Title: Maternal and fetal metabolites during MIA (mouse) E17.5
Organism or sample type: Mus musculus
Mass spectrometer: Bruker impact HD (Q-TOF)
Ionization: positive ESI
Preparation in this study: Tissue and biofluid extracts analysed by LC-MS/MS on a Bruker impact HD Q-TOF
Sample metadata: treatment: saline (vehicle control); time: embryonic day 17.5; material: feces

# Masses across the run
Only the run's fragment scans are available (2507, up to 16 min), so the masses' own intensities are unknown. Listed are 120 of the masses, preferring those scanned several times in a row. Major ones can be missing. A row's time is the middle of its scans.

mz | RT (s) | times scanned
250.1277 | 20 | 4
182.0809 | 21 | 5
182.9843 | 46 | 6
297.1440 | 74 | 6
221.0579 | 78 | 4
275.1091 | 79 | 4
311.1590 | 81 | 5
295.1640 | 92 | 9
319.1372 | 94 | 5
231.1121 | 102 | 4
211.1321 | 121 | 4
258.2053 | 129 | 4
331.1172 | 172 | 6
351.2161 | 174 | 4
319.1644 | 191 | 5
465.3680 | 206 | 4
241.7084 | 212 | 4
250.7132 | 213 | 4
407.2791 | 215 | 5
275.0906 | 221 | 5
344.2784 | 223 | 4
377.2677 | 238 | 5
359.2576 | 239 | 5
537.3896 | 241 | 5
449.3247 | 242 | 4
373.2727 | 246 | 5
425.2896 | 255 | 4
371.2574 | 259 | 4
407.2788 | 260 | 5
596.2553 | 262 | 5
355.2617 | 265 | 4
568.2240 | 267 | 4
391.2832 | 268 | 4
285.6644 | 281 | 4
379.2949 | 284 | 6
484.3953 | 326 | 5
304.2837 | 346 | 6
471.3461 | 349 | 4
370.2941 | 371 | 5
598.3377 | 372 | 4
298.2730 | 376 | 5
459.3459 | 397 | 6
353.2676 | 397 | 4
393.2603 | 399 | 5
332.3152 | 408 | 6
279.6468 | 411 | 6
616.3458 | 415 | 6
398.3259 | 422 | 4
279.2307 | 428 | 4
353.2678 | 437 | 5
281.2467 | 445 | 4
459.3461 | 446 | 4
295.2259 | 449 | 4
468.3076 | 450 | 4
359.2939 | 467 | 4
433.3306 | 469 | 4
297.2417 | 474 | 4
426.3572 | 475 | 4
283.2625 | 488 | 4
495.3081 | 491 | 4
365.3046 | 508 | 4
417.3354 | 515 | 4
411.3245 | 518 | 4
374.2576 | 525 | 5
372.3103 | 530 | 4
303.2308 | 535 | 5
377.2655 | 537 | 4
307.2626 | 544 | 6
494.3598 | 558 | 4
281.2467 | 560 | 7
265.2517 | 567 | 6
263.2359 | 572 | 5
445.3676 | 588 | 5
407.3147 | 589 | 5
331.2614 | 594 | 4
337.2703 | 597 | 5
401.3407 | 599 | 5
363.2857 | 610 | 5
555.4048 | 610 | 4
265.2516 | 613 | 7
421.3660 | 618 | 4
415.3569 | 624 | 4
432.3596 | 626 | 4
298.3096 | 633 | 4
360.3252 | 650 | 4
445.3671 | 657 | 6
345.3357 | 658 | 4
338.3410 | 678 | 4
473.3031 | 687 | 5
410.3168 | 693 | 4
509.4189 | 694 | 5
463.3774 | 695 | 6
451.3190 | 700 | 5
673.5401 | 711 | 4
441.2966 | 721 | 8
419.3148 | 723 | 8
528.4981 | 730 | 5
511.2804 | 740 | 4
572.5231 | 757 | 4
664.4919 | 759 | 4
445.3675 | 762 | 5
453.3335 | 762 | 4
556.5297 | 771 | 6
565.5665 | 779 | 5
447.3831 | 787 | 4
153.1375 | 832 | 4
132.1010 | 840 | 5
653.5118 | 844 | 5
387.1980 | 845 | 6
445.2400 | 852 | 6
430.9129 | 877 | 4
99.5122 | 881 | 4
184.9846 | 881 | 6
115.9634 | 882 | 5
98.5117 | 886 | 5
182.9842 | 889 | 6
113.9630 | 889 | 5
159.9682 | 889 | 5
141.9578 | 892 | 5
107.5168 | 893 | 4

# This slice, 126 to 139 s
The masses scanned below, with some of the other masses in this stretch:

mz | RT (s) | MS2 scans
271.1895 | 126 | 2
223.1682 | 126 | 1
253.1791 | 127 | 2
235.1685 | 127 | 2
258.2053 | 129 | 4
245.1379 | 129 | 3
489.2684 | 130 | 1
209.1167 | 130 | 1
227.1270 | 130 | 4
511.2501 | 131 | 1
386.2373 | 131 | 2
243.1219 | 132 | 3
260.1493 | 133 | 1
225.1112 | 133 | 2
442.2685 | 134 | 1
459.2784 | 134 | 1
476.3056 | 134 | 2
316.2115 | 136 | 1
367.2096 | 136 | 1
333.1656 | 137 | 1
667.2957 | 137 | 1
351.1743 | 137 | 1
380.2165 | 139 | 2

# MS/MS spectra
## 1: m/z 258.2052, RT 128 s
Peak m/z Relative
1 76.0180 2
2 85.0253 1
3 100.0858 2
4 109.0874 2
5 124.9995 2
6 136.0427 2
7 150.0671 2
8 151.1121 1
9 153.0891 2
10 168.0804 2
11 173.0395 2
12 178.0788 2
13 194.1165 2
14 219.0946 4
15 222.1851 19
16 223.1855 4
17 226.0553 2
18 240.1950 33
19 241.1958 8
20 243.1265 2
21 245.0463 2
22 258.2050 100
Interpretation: Ion C14H28NO3+, likely [M+H]+ of C14H27NO3; structure open.
Peak assignments: 222.1851: C14H24NO+ (loss of 2 H2O); 240.1950: C14H26NO2+ (loss of H2O); 258.2050: precursor

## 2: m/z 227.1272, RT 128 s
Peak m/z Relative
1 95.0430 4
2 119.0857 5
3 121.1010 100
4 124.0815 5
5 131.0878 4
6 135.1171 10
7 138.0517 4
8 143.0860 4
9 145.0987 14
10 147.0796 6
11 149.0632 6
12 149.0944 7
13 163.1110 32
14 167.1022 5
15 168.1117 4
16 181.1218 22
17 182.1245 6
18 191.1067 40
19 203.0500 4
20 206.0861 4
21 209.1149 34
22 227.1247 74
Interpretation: Losses from the precursor: 2 H2O to 191.1067, CH2O2 to 181.1218, CH2O2 + H2O to 163.1110. Fragments with one fitting formula: 163.1110 C11H15O+, 135.1171 C10H15+, 121.1010 C9H13+, 119.0857 C9H11+.

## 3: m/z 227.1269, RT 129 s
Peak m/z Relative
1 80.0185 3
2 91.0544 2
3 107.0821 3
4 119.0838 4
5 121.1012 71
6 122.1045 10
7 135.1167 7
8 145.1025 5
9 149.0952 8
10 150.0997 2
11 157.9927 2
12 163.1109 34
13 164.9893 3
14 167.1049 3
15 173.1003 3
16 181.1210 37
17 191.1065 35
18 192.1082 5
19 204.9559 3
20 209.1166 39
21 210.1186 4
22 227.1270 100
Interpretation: Ion formula C12H19O4+; adduct and structure open.
Peak assignments: 121.1012: C9H13+; 135.1167: C10H15+ (loss of C2H4O4); 149.0952: C10H13O+ (loss of C2H6O3); 163.1109: C11H15O+ (loss of CH2O2 + H2O); 181.1210: C11H17O2+ (loss of CH2O2); 191.1065: C12H15O2+ (loss of 2 H2O); 209.1166: C12H17O3+ (loss of H2O); 227.1270: precursor

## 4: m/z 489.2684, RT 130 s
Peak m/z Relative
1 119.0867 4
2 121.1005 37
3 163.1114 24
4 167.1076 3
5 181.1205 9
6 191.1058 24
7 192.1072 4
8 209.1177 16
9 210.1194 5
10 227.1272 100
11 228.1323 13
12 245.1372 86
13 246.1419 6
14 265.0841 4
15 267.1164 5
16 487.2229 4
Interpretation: Ion formula C24H41O10+; adduct and structure open.
Peak assignments: 121.1005: C9H13+; 163.1114: C11H15O+; 191.1058: C12H15O2+; 227.1272: C12H19O4+; 245.1372: C12H21O5+; 267.1164: C21H15+

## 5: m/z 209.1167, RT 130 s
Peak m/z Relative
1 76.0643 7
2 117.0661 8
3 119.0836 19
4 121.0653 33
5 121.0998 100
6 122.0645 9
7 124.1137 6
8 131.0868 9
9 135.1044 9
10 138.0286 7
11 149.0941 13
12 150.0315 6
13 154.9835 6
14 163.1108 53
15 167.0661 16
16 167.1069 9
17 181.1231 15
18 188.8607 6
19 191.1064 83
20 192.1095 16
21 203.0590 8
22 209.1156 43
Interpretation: Ion formula C12H17O3+; adduct and structure open. Another ion of the same compound would help confirm this.
Peak assignments: 121.0653: C8H9O+ (loss of C4H8O2); 121.0998: C9H13+ (loss of C3H4O3); 163.1108: C11H15O+ (loss of CH2O2); 167.1069: C10H15O2+ (loss of C2H2O); 191.1064: C12H15O2+ (loss of H2O); 209.1156: precursor

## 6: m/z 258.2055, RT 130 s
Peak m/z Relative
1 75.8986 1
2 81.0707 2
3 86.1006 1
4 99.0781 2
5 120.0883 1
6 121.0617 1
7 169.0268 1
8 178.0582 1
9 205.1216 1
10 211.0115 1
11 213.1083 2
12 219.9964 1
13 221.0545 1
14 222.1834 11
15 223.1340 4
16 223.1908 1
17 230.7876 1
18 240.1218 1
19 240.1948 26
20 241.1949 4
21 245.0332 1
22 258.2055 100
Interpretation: Ion C14H28NO3+, likely [M+H]+ of C14H27NO3; structure open.
Peak assignments: 222.1834: C14H24NO+ (loss of 2 H2O); 240.1948: C14H26NO2+ (loss of H2O); 258.2055: precursor

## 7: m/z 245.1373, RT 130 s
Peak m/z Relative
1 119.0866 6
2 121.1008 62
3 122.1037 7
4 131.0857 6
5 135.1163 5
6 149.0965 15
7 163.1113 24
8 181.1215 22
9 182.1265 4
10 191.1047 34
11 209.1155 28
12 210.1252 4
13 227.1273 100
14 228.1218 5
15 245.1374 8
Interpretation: Ion C12H21O5+, likely [M+H]+ of C12H20O5; structure open.
Peak assignments: 121.1008: C9H13+; 131.0857: C10H11+; 135.1163: C10H15+; 149.0965: C10H13O+; 163.1113: C11H15O+; 181.1215: C11H17O2+ (loss of CH2O2 + H2O); 209.1155: C12H17O3+ (loss of 2 H2O); 227.1273: C12H19O4+ (loss of H2O); 245.1374: precursor

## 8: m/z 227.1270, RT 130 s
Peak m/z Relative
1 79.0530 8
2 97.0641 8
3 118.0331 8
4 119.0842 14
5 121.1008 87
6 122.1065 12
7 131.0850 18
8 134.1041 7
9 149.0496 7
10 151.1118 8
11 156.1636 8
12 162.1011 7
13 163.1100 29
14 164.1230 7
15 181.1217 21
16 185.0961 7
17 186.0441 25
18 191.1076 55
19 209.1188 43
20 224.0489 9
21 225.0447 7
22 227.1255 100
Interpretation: Comes out with scan 7, and together they fit one molecule, C12H20O5, as [M+H]+ there and [M+H-H2O]+ here. So this ion is probably C12H19O4+.

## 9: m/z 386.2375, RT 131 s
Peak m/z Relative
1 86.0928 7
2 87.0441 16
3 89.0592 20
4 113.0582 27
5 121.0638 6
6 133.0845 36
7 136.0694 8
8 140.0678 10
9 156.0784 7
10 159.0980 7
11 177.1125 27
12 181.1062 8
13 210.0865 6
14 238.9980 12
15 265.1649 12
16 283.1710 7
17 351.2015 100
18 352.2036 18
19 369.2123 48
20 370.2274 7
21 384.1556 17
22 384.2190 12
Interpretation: Fragments with one fitting formula: 89.0592 C4H9O2+, 87.0441 C4H7O2+. Possible markers: 89.0592 (polyethylene glycol unit).

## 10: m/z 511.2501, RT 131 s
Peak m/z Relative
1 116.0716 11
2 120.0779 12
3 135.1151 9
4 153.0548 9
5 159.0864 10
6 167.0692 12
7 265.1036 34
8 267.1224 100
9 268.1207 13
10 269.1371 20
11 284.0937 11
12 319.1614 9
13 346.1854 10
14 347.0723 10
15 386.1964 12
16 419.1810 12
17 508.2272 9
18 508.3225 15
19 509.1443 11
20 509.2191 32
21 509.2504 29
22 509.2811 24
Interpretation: Appears at about the same time as scan 7, and together they fit one molecule, C12H20O5, as [M+H]+ there and [2M+Na]+ here. The ion is then C24H40NaO10+.
Peak assignments: 153.0548: C8H9O3+; 167.0692: C9H11O3+; 265.1036: C12H18NaO5+; 267.1224: C14H19O5+; 269.1371: C14H21O5+

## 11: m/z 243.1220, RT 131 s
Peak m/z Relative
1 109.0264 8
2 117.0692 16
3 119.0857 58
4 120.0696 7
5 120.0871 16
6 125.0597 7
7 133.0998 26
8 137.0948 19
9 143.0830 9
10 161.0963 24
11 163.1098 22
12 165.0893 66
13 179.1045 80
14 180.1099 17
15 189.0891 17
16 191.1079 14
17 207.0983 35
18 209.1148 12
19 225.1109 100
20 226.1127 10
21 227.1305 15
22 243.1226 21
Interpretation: Ion formula C12H19O5+; adduct and structure open. Another ion of the same compound would help confirm this.

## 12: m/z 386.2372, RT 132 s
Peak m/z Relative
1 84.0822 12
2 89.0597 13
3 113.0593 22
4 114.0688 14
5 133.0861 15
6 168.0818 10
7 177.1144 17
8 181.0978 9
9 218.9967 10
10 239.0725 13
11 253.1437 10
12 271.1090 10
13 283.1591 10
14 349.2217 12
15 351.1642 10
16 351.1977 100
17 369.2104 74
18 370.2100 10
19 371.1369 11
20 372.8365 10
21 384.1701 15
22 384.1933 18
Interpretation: Ion formula probably C16H36NO9+. This spectrum alone may not be enough to confirm it.

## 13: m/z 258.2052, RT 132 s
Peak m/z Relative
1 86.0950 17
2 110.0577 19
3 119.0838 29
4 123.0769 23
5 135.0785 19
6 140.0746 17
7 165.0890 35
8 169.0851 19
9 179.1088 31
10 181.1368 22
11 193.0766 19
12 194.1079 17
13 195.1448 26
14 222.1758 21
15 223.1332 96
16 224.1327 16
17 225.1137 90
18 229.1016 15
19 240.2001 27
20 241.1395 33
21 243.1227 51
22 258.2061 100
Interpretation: Ion formula C14H28NO3+; adduct and structure open. This scan alone may not settle the call. Some main peaks are unassigned, so the spectrum may be mixed.

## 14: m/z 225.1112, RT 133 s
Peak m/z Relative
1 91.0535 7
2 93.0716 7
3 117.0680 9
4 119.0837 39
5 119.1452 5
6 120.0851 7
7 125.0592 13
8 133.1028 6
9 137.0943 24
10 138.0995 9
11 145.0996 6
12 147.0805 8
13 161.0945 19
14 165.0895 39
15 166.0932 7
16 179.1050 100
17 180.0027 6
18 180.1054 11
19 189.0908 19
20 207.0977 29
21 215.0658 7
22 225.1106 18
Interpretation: Ion formula C12H17O4+; adduct and structure open. This scan alone may not settle the call.
Peak assignments: 91.0535: C7H7+; 125.0592: C7H9O2+; 145.0996: C11H13+ (loss of CH4O4); 147.0805: C10H11O+ (loss of C2H6O3); 165.0895: C10H13O2+ (loss of C2H4O2); 179.1050: C11H15O2+ (loss of CH2O2); 189.0908: C12H13O2+ (loss of 2 H2O); 225.1106: precursor

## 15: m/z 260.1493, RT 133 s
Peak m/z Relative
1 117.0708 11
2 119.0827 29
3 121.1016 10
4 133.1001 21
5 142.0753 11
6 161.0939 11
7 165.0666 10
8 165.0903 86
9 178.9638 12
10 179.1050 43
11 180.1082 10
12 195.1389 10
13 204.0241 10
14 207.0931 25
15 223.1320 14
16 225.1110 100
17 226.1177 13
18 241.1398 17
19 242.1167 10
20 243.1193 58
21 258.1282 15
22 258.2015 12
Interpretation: Ion formula C12H22NO5+; adduct and structure open.
Peak assignments: 121.1016: C9H13+; 133.1001: C10H13+; 165.0903: C10H13O2+; 179.1050: C11H15O2+; 225.1110: C12H17O4+ (loss of H2O + NH3)

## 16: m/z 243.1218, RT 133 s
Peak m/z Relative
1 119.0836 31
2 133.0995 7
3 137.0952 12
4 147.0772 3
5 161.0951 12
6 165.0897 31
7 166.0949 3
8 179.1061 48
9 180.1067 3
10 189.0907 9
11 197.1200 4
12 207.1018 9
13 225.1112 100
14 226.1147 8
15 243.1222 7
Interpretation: Ion C12H19O5+, likely [M+H]+ of C12H18O5; structure open.
Chance of each structure for C12H18O5 [M+H]+: O=C(O)CCC12CCCCC1(O)OC(=O)CC2: 0.10; O=C(O)CCC1(CCC(=O)O)CCCCC1=O: 0.09; O=C(O)CCCCC1C(=O)CCC1CC(=O)O (in silico): 0.07; CC1CCC(CC(=O)O)C(CCC(=O)O)C1=O: 0.05; 3-[3-(2-carboxyethyl)-2-oxocyclohexyl]propanoic acid, O=C(O)CCC1CCCC(CCC(=O)O)C1=O: 0.04; other: 0.65
Peak assignments: 137.0952: C9H13O+; 161.0951: C11H13O+; 165.0897: C10H13O2+ (loss of C2H6O3); 179.1061: C11H15O2+ (loss of CH2O2 + H2O); 189.0907: C12H13O2+ (loss of 3 H2O); 207.1018: C12H15O3+ (loss of 2 H2O); 225.1112: C12H17O4+ (loss of H2O); 243.1222: precursor

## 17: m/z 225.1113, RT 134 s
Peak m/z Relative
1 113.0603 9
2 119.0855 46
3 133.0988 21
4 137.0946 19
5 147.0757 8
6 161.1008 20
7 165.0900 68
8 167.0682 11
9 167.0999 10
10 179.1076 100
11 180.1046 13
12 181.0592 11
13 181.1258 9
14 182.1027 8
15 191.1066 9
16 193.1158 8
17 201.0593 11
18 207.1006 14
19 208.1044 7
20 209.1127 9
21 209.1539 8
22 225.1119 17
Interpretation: Appears at about the same time as scan 16, and together they fit one molecule, C12H18O5, as [M+H]+ there and [M+H-H2O]+ here. That would make the ion C12H17O4+.

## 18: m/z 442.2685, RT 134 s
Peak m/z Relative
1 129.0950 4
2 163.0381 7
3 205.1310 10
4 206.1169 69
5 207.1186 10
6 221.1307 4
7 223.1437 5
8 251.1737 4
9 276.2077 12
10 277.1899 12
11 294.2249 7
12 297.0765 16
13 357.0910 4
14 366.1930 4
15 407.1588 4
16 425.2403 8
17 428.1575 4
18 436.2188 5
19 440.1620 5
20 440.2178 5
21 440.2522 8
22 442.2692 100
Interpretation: Ion formula probably C25H36N3O4+.
Peak assignments: 163.0381: C9H7O3+; 206.1169: C12H16NO2+; 221.1307: C17H17+; 223.1437: C12H19N2O2+; 251.1737: C14H23N2O2+; 276.2077: C18H28O2+•; 277.1899: C16H25N2O2+; 425.2403: C25H33N2O4+ (loss of NH3); 442.2692: precursor

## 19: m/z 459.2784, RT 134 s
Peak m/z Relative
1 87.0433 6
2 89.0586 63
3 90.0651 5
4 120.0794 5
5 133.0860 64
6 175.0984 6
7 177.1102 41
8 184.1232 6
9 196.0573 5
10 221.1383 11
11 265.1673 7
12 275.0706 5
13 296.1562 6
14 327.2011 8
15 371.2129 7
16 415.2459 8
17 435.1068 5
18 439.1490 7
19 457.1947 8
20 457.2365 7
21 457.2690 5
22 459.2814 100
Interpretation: Fragments with one fitting formula: 133.0860 C6H13O3+, 89.0586 C4H9O2+, 87.0433 C4H7O2+. Possible markers: 133.0860 (polyethylene glycol unit), 89.0586 (polyethylene glycol unit).

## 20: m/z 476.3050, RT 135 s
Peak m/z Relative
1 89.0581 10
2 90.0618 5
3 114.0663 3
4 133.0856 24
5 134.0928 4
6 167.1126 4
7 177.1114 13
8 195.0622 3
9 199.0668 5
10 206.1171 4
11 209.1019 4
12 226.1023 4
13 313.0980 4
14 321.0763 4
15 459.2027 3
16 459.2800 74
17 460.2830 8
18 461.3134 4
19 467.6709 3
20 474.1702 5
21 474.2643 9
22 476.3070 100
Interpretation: Likely decaethylene glycol, OCCOCCOCCOCCOCCOCCOCCOCCOCCOCCO (C20H42O11, [M+NH4]+).
Chance of each structure for C20H42O11 [M+NH4]+: decaethylene glycol, OCCOCCOCCOCCOCCOCCOCCOCCOCCOCCO: 0.83; other: 0.17
Peak assignments: 133.0856: C6H13O3+ (*CCOCCOCCO); 177.1114: C8H17O4+ (*CCOCCOCCOCCO); 206.1171: C12H16NO2+; 209.1019: C8H17O6+; 459.2800: C20H43O11+ (loss of NH3); 476.3070: precursor

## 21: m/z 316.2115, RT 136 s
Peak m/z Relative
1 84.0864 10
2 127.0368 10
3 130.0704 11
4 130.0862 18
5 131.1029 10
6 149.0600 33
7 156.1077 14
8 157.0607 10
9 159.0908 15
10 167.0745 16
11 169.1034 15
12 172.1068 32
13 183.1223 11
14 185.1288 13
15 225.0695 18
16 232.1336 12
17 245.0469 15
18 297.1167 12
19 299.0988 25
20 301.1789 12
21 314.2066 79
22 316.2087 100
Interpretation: Fragments with one fitting formula: 159.0908 C10H11N2+, 130.0862 C6H12NO2+. Possible markers: 159.0908 (tryptophan immonium).

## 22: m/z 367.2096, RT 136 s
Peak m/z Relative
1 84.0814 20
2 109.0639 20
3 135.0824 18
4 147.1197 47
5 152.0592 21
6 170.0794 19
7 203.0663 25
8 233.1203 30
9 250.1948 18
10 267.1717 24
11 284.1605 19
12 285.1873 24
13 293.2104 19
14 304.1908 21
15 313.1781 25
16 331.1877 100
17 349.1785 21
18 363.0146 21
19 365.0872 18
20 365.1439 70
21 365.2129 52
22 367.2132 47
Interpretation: Losses from the precursor: 2 H2O to 331.1877, 3 H2O to 313.1781.

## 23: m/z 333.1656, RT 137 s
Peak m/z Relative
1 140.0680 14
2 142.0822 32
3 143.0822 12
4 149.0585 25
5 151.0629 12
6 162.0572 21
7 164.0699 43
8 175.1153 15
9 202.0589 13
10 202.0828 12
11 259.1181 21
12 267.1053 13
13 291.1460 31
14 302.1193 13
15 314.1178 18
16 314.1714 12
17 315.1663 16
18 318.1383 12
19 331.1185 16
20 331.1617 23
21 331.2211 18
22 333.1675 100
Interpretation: No confident match or formula.

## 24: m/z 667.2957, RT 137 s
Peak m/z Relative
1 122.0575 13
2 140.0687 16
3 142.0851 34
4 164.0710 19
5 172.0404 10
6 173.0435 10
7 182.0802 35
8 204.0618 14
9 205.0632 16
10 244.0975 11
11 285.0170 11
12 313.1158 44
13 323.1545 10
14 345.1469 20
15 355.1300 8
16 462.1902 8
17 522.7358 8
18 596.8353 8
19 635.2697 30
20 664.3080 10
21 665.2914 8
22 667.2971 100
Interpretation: Losses from the precursor: CH4O to 635.2697.

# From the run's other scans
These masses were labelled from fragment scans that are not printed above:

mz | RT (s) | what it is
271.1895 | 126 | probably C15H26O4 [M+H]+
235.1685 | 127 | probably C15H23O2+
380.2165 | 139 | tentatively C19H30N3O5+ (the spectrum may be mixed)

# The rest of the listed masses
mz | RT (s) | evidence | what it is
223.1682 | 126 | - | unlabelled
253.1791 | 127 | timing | probably [M+H-H2O]+ of the molecule that gives 271.1895 (C15H26O4)
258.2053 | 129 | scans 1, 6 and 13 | probably C14H27NO3 [M+H]+
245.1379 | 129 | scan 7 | probably C12H20O5 [M+H]+
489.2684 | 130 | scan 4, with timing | probably [2M+H]+ of the molecule that gives 245.1379 (C12H20O5)
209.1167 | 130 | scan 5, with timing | probably [M+H-2H2O]+ of the molecule that gives 245.1379 (C12H20O5)
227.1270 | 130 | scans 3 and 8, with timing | probably [M+H-H2O]+ of the molecule that gives 245.1379 (C12H20O5)
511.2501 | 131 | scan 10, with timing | probably [2M+Na]+ of the molecule that gives 245.1379 (C12H20O5)
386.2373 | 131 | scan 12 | tentatively C16H36NO9+
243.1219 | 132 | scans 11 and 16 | probably C12H18O5 [M+H]+
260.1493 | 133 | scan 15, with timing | probably [M+NH4]+ of the molecule that gives 243.1219 (C12H18O5)
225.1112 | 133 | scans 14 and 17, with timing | probably [M+H-H2O]+ of the molecule that gives 243.1219 (C12H18O5)
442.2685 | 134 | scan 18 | tentatively C25H36N3O4+
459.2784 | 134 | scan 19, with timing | probably [M+H]+ of the molecule that gives 476.3056 (likely decaethylene glycol), usually a lab contaminant
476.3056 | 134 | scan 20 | likely decaethylene glycol, C20H42O11 [M+NH4]+, usually a lab contaminant
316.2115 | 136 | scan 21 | unlabelled
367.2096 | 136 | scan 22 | unlabelled
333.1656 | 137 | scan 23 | unlabelled
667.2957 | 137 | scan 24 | unlabelled
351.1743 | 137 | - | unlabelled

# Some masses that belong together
- At 126 s, 2 masses probably come from one molecule, C15H26O4: 271.1895 [M+H]+ and 253.1791 [M+H-H2O]+.
- At 129 s, 5 masses probably come from one molecule, C12H20O5: 245.1379 [M+H]+, 227.1270 [M+H-H2O]+, 209.1167 [M+H-2H2O]+, 489.2684 [2M+H]+ and 511.2501 [2M+Na]+.
- At 132 s, 3 masses probably come from one molecule, C12H18O5: 243.1219 [M+H]+, 260.1493 [M+NH4]+ and 225.1112 [M+H-H2O]+.
- At 134 s, 2 masses probably come from one molecule, likely decaethylene glycol (C20H42O11), usually a lab contaminant: 476.3056 [M+NH4]+ and 459.2784 [M+H]+.